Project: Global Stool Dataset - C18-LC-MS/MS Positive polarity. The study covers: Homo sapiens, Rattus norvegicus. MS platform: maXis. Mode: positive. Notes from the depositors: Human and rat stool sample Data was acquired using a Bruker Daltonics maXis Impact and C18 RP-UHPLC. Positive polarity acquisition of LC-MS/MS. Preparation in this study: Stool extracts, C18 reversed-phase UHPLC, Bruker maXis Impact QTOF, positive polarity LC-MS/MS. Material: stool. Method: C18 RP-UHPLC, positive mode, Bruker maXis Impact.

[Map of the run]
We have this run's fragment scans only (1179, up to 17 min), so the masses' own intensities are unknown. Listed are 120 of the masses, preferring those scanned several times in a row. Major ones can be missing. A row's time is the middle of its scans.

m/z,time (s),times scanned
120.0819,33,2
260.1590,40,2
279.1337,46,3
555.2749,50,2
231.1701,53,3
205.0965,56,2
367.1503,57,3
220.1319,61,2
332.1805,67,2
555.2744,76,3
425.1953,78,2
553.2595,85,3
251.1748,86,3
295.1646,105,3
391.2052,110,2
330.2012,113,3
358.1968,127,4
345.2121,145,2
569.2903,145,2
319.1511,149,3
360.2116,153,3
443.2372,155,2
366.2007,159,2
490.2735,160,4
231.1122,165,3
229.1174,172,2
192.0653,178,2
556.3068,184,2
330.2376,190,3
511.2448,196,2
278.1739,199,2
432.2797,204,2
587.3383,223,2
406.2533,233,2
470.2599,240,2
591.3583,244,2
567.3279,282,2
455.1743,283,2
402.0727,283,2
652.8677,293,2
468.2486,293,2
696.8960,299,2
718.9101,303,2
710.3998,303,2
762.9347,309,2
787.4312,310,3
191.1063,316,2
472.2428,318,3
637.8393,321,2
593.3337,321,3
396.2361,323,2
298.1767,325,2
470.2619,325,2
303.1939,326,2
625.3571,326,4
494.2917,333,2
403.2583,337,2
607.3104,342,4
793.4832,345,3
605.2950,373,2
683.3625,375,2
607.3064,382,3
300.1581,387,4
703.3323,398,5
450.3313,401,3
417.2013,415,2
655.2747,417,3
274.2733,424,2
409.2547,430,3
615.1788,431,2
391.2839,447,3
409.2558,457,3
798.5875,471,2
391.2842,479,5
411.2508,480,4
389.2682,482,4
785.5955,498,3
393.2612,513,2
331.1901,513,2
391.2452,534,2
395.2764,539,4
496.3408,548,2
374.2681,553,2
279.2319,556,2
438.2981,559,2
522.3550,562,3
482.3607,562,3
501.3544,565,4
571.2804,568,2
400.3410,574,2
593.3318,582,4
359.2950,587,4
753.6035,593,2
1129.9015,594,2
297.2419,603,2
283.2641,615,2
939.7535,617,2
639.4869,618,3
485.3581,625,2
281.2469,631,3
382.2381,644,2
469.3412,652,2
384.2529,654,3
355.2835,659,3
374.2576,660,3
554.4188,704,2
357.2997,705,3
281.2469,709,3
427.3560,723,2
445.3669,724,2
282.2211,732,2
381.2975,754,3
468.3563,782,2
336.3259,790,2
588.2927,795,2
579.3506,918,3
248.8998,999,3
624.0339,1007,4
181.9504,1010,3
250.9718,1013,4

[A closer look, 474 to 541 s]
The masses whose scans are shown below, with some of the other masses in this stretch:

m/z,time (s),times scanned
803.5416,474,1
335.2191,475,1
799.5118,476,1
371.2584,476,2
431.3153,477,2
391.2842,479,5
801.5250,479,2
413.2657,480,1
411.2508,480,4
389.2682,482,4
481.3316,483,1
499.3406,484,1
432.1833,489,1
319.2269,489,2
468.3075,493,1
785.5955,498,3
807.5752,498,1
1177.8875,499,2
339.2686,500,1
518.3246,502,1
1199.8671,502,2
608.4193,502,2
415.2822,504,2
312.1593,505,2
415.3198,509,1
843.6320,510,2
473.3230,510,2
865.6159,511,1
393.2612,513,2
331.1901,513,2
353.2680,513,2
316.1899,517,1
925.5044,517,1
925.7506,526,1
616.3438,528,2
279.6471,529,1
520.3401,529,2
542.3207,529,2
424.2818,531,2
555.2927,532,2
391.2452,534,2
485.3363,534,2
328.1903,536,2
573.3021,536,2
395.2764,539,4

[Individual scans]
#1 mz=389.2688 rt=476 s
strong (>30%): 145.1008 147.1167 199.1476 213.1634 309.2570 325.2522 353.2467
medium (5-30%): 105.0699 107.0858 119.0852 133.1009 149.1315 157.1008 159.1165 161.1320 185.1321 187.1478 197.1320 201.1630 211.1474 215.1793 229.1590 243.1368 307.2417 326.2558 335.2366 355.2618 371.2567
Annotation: The ion is C24H37O4+. Confidence 1.00. Likely class: Steroids and steroid derivatives.
Annotated peaks: 371.2567 = C24H35O3+ (loss of H2O); 353.2467 = C24H33O2+ (loss of 2 H2O); 335.2366 = C24H31O+ (loss of 3 H2O); 325.2522 = C23H33O+ (loss of CH2O2 + H2O); 309.2570 = C23H33+ (loss of CH4O4); 307.2417 = C23H31+; 243.1368 = C16H19O2+ (loss of C8H18O2); 229.1590 = C16H21O+ (loss of C8H16O3); 215.1793 = C16H23+ (loss of C8H14O4); 213.1634 = C16H21+ (loss of C8H16O4); 211.1474 = C16H19+ (loss of C8H18O4); 201.1630 = C15H21+ (loss of C9H16O4); 199.1476 = C15H19+ (loss of C9H18O4); 197.1320 = C15H17+ (loss of C9H20O4); 187.1478 = C14H19+; 185.1321 = C14H17+; 161.1320 = C12H17+; 159.1165 = C12H15+; 157.1008 = C12H13+; 149.1315 = C11H17+; 147.1167 = C11H15+; 145.1008 = C11H13+; 133.1009 = C10H13+; 119.0852 = C9H11+; 107.0858 = C8H11+; 105.0699 = C8H9+

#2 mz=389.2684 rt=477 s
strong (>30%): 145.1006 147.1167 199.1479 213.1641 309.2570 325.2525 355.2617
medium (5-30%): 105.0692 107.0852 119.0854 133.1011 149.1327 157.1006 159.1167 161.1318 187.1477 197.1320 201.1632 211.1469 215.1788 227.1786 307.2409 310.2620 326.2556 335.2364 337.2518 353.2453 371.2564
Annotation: The ion is C24H37O4+. Confidence 1.00. Likely class: Steroids and steroid derivatives.
Annotated peaks: 371.2564 = C24H35O3+ (loss of H2O); 353.2453 = C24H33O2+ (loss of 2 H2O); 335.2364 = C24H31O+ (loss of 3 H2O); 325.2525 = C23H33O+ (loss of CH2O2 + H2O); 309.2570 = C23H33+ (loss of CH4O4); 307.2409 = C23H31+; 227.1786 = C17H23+ (loss of C7H14O4); 215.1788 = C16H23+ (loss of C8H14O4); 213.1641 = C16H21+ (loss of C8H16O4); 211.1469 = C16H19+ (loss of C8H18O4); 201.1632 = C15H21+ (loss of C9H16O4); 199.1479 = C15H19+ (loss of C9H18O4); 197.1320 = C15H17+ (loss of C9H20O4); 187.1477 = C14H19+; 161.1318 = C12H17+; 159.1167 = C12H15+; 157.1006 = C12H13+; 149.1327 = C11H17+; 147.1167 = C11H15+; 145.1006 = C11H13+; 133.1011 = C10H13+; 119.0854 = C9H11+; 107.0852 = C8H11+; 105.0692 = C8H9+

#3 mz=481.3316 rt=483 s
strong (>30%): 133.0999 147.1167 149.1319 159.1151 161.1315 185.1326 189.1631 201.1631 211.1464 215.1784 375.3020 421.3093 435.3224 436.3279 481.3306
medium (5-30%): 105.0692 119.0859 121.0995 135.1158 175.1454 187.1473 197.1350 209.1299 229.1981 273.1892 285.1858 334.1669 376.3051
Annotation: The ion is C31H45O4+. Confidence 0.97.
Annotated peaks: 481.3306 = precursor; 435.3224 = C30H43O2+ (loss of CH2O2); 421.3093 = C29H41O2+ (loss of C2H4O2); 375.3020 = C28H39+ (loss of C3H6O4); 285.1858 = C19H25O2+ (loss of C12H20O2); 215.1784 = C16H23+; 211.1464 = C16H19+; 201.1631 = C15H21+; 189.1631 = C14H21+; 187.1473 = C14H19+; 185.1326 = C14H17+; 161.1315 = C12H17+; 149.1319 = C11H17+; 147.1167 = C11H15+; 135.1158 = C10H15+; 133.0999 = C10H13+; 119.0859 = C9H11+; 105.0692 = C8H9+

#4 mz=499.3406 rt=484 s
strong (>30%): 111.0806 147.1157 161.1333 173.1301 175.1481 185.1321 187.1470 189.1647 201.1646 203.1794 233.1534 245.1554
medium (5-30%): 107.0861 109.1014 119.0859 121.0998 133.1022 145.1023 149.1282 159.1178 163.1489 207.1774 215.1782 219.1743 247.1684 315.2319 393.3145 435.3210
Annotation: C31H47O5+; most likely C31H46O5 as [M+H]+. No structure assigned. Confidence 0.84.
Annotated peaks: 393.3145 = C28H41O+ (loss of C3H6O4); 315.2319 = C21H31O2+ (loss of C10H16O3); 247.1684 = C16H23O2+; 233.1534 = C15H21O2+; 219.1743 = C15H23O+; 215.1782 = C16H23+; 203.1794 = C15H23+; 201.1646 = C15H21+; 187.1470 = C14H19+; 185.1321 = C14H17+; 175.1481 = C13H19+; 147.1157 = C11H15+; 121.0998 = C9H13+; 119.0859 = C9H11+; 111.0806 = C7H11O+; 109.1014 = C8H13+; 107.0861 = C8H11+

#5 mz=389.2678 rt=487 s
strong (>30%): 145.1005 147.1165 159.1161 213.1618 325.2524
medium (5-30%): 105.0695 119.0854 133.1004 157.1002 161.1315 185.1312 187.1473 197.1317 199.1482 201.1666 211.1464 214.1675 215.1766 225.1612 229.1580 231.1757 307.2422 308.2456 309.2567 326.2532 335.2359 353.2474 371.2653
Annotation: The ion is C24H37O4+. Confidence 1.00. Likely class: Steroids and steroid derivatives.
Annotated peaks: 353.2474 = C24H33O2+ (loss of 2 H2O); 335.2359 = C24H31O+ (loss of 3 H2O); 325.2524 = C23H33O+ (loss of CH2O2 + H2O); 309.2567 = C23H33+ (loss of CH4O4); 307.2422 = C23H31+; 229.1580 = C16H21O+ (loss of C8H16O3); 213.1618 = C16H21+ (loss of C8H16O4); 211.1464 = C16H19+ (loss of C8H18O4); 199.1482 = C15H19+ (loss of C9H18O4); 197.1317 = C15H17+ (loss of C9H20O4); 187.1473 = C14H19+; 185.1312 = C14H17+; 161.1315 = C12H17+; 159.1161 = C12H15+; 157.1002 = C12H13+; 147.1165 = C11H15+; 145.1005 = C11H13+; 133.1004 = C10H13+; 119.0854 = C9H11+; 105.0695 = C8H9+

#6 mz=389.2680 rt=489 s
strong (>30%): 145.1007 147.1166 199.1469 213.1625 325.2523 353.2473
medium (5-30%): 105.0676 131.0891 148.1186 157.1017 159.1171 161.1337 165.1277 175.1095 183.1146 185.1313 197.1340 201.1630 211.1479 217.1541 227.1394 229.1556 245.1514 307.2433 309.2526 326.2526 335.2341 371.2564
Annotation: The ion is C24H37O4+. Confidence 1.00. Likely class: Steroids and steroid derivatives.
Annotated peaks: 371.2564 = C24H35O3+ (loss of H2O); 353.2473 = C24H33O2+ (loss of 2 H2O); 335.2341 = C24H31O+ (loss of 3 H2O); 325.2523 = C23H33O+ (loss of CH2O2 + H2O); 245.1514 = C16H21O2+ (loss of C8H16O2); 213.1625 = C16H21+ (loss of C8H16O4); 211.1479 = C16H19+ (loss of C8H18O4); 201.1630 = C15H21+ (loss of C9H16O4); 199.1469 = C15H19+ (loss of C9H18O4); 185.1313 = C14H17+; 165.1277 = C11H17O+; 159.1171 = C12H15+; 157.1017 = C12H13+; 147.1166 = C11H15+; 145.1007 = C11H13+

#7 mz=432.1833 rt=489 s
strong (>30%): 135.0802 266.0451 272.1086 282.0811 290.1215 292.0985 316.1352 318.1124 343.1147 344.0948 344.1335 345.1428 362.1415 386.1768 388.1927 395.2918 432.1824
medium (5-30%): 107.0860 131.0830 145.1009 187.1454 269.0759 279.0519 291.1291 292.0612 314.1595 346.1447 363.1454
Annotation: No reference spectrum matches. No formula scored well. Precursor loses CO2 to 388.1927, CH2O2 to 386.1768. Low-mass fragments fit 145.1009 C11H13+, 107.0860 C8H11+.

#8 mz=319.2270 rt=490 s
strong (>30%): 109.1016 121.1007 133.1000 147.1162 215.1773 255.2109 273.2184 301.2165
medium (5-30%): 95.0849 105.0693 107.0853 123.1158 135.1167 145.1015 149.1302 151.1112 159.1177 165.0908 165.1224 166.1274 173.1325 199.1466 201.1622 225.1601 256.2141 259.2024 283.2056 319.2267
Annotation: C20H31O3+; most likely C20H30O3 as [M+H]+. No structure assigned. Confidence 0.92. Likely class: Prenol lipids.
Annotated peaks: 319.2267 = precursor; 301.2165 = C20H29O2+ (loss of H2O); 283.2056 = C20H27O+ (loss of 2 H2O); 255.2109 = C19H27+ (loss of CH2O2 + H2O); 201.1622 = C15H21+ (loss of C5H10O3); 199.1466 = C15H19+ (loss of C5H12O3); 173.1325 = C13H17+ (loss of C7H14O3); 165.0908 = C10H13O2+ (loss of C10H18O); 151.1112 = C10H15O+ (loss of C10H16O2); 147.1162 = C11H15+ (loss of C9H16O3); 145.1015 = C11H13+ (loss of C9H18O3); 135.1167 = C10H15+ (loss of C10H16O3); 133.1000 = C10H13+ (loss of C10H18O3); 123.1158 = C9H15+ (loss of C11H16O3); 121.1007 = C9H13+ (loss of C11H18O3); 109.1016 = C8H13+; 107.0853 = C8H11+; 105.0693 = C8H9+; 95.0849 = C7H11+
Structure candidates, most likely first: Isosteviol, CC12CCC3C(CCC4C(C)(C(=O)O)CCCC34C)(CC1=O)C2 as [M+H]+: 0.23; Steviol, C=C1CC23CCC4C(C)(C(=O)O)CCCC4(C)C2CCC1(O)C3 as [M+H]+: 0.12; C=C1CCC2C(C)(C(=O)O)CCCC2(C)C1CCC(=CCO)CO as [M+H-H2O]+: 0.08; something else: 0.57

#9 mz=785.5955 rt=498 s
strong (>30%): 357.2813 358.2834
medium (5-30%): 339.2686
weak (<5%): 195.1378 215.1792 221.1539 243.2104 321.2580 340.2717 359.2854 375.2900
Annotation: The ion is C48H81O8+.

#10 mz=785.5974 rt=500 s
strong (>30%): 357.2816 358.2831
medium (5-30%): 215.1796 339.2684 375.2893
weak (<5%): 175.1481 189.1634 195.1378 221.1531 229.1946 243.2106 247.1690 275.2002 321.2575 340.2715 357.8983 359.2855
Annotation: The ion is C48H81O8+.

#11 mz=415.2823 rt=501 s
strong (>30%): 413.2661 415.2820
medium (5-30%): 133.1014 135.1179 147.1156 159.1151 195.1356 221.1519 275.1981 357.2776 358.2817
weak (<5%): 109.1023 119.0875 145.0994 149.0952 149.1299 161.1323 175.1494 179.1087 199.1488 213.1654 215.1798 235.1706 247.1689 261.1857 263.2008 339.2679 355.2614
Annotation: The ion is C24H40NaO4+. Confidence 1.00. Likely class: Steroids and steroid derivatives.
Annotated peaks: 415.2820 = precursor; 339.2679 = C24H35O+; 263.2008 = C17H27O2+ (loss of C7H13NaO2); 261.1857 = C17H25O2+ (loss of C7H15NaO2); 247.1689 = C16H23O2+ (loss of C8H17NaO2); 215.1798 = C16H23+; 199.1488 = C15H19+; 195.1356 = C10H20NaO2+; 161.1323 = C12H17+; 149.0952 = C10H13O+; 147.1156 = C11H15+; 133.1014 = C10H13+

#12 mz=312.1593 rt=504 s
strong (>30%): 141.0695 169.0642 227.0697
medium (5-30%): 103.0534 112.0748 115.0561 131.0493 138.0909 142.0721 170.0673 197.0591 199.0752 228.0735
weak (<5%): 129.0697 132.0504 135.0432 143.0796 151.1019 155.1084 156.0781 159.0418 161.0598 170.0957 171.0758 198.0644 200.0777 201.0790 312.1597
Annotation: The ion is C19H22NO3+. Confidence 1.00. Likely class: Benzodioxoles.
Annotated peaks: 312.1597 = precursor; 227.0697 = C14H11O3+ (loss of C5H11N); 199.0752 = C13H11O2+ (loss of C6H11NO); 197.0591 = C13H9O2+ (loss of C6H13NO); 169.0642 = C12H9O+ (loss of C7H13NO2); 141.0695 = C11H9+ (loss of C8H13NO3); 138.0909 = C8H12NO+ (loss of C11H10O2); 131.0493 = C9H7O+ (loss of C10H15NO2); 112.0748 = C6H10NO+; 103.0534 = C8H7+

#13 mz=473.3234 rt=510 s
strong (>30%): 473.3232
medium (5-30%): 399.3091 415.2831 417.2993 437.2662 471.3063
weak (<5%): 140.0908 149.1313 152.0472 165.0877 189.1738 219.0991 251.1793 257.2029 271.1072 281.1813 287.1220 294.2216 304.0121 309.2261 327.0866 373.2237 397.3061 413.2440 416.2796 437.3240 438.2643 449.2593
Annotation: Ion formula probably C29H45O5+. This scan alone may not settle the call.

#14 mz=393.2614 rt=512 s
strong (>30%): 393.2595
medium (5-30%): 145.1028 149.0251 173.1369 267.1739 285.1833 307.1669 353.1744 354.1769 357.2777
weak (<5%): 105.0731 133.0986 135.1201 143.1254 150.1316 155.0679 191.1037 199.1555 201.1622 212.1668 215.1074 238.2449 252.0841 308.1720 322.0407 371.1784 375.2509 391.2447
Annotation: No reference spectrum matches. No formula scored well. Precursor loses H2O to 375.2509.

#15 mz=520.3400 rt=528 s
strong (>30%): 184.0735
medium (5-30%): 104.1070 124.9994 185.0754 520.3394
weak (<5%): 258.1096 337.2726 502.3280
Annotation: LPC 18:2, C26H50NO7P, [M+H]+; lysophosphatidylcholine by its class-specific fragments.
Annotated peaks: 520.3394 = precursor; 502.3280 = C26H49NO6P+ (loss of H2O); 184.0735 = C5H15NO4P+; 124.9994 = C2H6O4P+; 104.1070 = C5H14NO+

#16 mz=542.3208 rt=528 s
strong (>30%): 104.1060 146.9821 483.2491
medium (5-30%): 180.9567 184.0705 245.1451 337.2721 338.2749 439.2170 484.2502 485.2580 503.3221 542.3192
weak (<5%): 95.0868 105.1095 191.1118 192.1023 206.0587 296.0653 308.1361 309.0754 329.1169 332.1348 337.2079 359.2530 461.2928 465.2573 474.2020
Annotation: Comes out with scan 15, and the two masses fit one molecule, C26H50NO7P, as [M+H]+ there and [M+Na]+ here. So this ion is probably C26H50NNaO7P+.
Annotated peaks: 542.3192 = precursor; 483.2491 = C23H41NaO7P+ (loss of C3H9N); 308.1361 = C14H24NNaO3P+; 192.1023 = C11H14NO2+; 146.9821 = C2H5NaO4P+; 104.1060 = C5H14NO+

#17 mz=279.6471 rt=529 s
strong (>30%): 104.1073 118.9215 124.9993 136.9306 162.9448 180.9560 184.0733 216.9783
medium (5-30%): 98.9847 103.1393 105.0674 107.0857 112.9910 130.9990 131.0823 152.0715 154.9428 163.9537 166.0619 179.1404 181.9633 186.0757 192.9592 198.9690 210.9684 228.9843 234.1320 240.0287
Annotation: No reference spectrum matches. No formula scored well.

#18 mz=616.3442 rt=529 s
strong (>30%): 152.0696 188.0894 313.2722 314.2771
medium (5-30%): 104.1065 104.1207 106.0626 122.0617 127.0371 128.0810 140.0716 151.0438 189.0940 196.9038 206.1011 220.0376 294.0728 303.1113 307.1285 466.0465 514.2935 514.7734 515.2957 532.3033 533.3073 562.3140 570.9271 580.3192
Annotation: C27H55NO12P+; most likely C27H54NO12P as [M+H]+. No structure assigned. Confidence 0.86. Likely class: Glycerophospholipids.
Annotated peaks: 580.3192 = C27H51NO10P+ (loss of 2 H2O); 562.3140 = C27H49NO9P+ (loss of 3 H2O); 532.3033 = C26H47NO8P+; 515.2957 = C23H48O10P+ (loss of C4H7NO2); 514.2935 = C26H45NO7P+; 313.2722 = C19H37O3+; 307.1285 = C13H24O6P+; 294.0728 = C10H17NO7P+; 206.1011 = C8H16NO5+; 152.0696 = C8H10NO2+; 104.1065 = C5H14NO+
Structure candidates for C27H54NO12P [M+H]+, most likely first: CCCCCCCCCCCCCCCC(=O)OCC(O)COP(=O)(O)OCCNCC1(O)OCC(O)C(O)C1O: 0.41; CCCCCCCCCCCCCCCC(=O)OC(CO)COP(=O)(O)OCCNCC1(O)OCC(O)C(O)C1O: 0.13; something else: 0.46

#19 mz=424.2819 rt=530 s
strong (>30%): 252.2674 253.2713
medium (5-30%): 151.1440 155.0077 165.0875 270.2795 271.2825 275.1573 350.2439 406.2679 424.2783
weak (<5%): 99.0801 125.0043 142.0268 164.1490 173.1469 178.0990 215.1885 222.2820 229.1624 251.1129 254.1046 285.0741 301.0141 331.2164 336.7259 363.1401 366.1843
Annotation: Ion formula probably C20H43NO6P+. This scan alone may not settle the call. Confidence 0.81.
Annotated peaks: 424.2783 = precursor; 350.2439 = C17H37NO4P+ (loss of C3H6O2); 270.2795 = C17H36NO+ (loss of C3H7O5P); 252.2674 = C17H34N+ (loss of C3H9O6P)

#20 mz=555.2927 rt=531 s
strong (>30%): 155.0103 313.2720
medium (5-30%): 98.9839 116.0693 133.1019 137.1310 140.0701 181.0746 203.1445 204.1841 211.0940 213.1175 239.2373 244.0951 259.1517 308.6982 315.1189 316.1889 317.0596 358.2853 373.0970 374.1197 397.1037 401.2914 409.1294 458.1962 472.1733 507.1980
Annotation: Probably LPI 16:0, C25H49O12P, as [M+H-H2O]+. This scan alone may not settle the call. Confidence 0.71.
Annotated peaks: 401.2914 = C22H41O6+ (loss of C3H7O5P); 315.1189 = C11H24O8P+; 313.2720 = C19H37O3+; 259.1517 = C13H23O5+; 239.2373 = C16H31O+; 155.0103 = C3H8O5P+; 133.1019 = C10H13+; 98.9839 = H4O4P+

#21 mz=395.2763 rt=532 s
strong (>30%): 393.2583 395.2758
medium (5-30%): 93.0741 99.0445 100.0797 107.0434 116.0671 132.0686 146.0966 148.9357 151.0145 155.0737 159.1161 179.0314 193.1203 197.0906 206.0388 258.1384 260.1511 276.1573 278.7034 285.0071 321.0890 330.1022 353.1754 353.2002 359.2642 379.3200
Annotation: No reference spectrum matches. No formula scored well. Low-mass fragments fit 159.1161 C12H15+, 146.0966 C10H12N+, 99.0445 C5H7O2+.

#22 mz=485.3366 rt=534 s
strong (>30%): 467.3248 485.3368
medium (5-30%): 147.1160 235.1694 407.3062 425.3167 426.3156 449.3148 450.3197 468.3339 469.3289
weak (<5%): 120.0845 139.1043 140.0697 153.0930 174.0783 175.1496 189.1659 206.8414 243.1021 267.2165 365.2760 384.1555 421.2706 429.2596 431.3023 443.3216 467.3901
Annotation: C29H45N2O4+; most likely C29H44N2O4 as [M+H]+. No structure assigned. Confidence 0.82. Likely class: Steroids and steroid derivatives.
Annotated peaks: 485.3368 = precursor; 468.3339 = C29H44N2O3+•; 467.3248 = C29H43N2O3+ (loss of H2O); 449.3148 = C29H41N2O2+ (loss of 2 H2O); 425.3167 = C27H41N2O2+ (loss of C2H4O2); 421.2706 = C28H37O3+; 407.3062 = C27H39N2O+ (loss of C2H6O3); 243.1021 = C15H15O3+; 235.1694 = C15H23O2+; 147.1160 = C11H15+; 140.0697 = C7H10NO2+
Structure candidates for C29H44N2O4 [M+H]+, most likely first: CC(CCC(=O)Nc1ncccc1O)C1CCC2C3C(O)CC4CC(O)CCC4(C)C3CCC12C (in silico): 0.08; CC(CCC(=O)Nc1ncccc1O)C1CCC2C3CC(O)C4CC(O)CCC4(C)C3CCC12C (in silico): 0.04; CC(CCC(=O)Nc1ncccc1O)C1CCC2C3CCC4CC(O)CCC4(C)C3CC(O)C12C (in silico): 0.03; something else: 0.85

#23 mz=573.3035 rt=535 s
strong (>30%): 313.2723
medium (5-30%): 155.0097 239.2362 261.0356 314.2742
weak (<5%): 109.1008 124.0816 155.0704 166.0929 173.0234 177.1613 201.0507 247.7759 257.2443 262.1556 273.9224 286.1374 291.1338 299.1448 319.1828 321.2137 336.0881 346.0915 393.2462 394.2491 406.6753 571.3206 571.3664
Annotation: Probably LPI 16:0, C25H49O12P, as [M+H]+. Confidence 0.85.
Annotated peaks: 313.2723 = C19H37O3+; 261.0356 = C6H14O9P+; 239.2362 = C16H31O+; 155.0704 = C8H11O3+; 155.0097 = C3H8O5P+

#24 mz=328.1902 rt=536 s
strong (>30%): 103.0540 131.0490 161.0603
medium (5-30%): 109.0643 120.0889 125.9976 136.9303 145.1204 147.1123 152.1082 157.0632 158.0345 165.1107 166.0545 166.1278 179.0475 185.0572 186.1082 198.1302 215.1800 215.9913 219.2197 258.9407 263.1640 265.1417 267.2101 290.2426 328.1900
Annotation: The ion is C20H26NO3+. Confidence 0.96.
Annotated peaks: 328.1900 = precursor; 263.1640 = C16H23O3+ (loss of C4H3N); 215.1800 = C16H23+ (loss of C4H3NO3); 161.0603 = C10H9O2+ (loss of C10H17NO); 131.0490 = C9H7O+ (loss of C11H19NO2); 109.0643 = C7H9O+; 103.0540 = C8H7+

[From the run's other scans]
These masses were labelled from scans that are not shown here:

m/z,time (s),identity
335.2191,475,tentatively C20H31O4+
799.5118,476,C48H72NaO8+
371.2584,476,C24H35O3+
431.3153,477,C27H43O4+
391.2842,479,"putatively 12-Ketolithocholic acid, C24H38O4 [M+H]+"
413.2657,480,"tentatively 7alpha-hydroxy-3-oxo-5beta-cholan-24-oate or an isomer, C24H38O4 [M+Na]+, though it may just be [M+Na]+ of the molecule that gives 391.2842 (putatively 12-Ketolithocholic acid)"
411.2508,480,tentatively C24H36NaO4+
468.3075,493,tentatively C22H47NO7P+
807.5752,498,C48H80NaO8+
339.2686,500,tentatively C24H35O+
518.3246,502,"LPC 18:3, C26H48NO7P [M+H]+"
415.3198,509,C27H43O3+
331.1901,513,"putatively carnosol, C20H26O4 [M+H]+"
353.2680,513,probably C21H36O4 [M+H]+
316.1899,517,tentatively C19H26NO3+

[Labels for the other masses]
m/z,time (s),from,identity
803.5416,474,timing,probably [2M+Na]+ of the molecule that gives 391.2842 (putatively 12-Ketolithocholic acid)
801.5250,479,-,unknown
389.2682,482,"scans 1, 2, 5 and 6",C24H37O4+
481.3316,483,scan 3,C31H45O4+
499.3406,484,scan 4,probably C31H46O5 [M+H]+
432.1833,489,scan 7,unknown
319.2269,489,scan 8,probably C20H30O3 [M+H]+
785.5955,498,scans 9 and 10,probably C48H81O8+
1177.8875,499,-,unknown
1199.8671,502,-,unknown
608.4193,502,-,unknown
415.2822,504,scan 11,C24H40NaO4+
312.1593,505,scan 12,C19H22NO3+
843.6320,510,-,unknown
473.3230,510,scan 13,tentatively C29H45O5+
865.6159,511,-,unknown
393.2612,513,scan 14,unknown
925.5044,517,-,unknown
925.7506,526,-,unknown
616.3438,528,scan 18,probably C27H54NO12P [M+H]+
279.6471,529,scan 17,unknown
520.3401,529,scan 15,"LPC 18:2, C26H50NO7P [M+H]+"
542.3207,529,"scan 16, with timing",probably [M+Na]+ of the molecule that gives 520.3401 (LPC 18:2)
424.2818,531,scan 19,tentatively C20H43NO6P+
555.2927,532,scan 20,"likely LPI 16:0, C25H49O12P [M+H-H2O]+"
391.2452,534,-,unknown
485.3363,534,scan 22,probably C29H44N2O4 [M+H]+
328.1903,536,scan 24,C20H26NO3+
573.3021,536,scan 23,"likely LPI 16:0, C25H49O12P [M+H]+"
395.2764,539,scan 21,unknown

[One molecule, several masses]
- At 479 s, 2 masses probably come from one molecule, putatively 12-Ketolithocholic acid (C24H38O4): 391.2842 [M+H]+ and 803.5416 [2M+Na]+.
- At 529 s, 2 masses probably come from one molecule, LPC 18:2 (C26H50NO7P): 520.3401 [M+H]+ and 542.3207 [M+Na]+.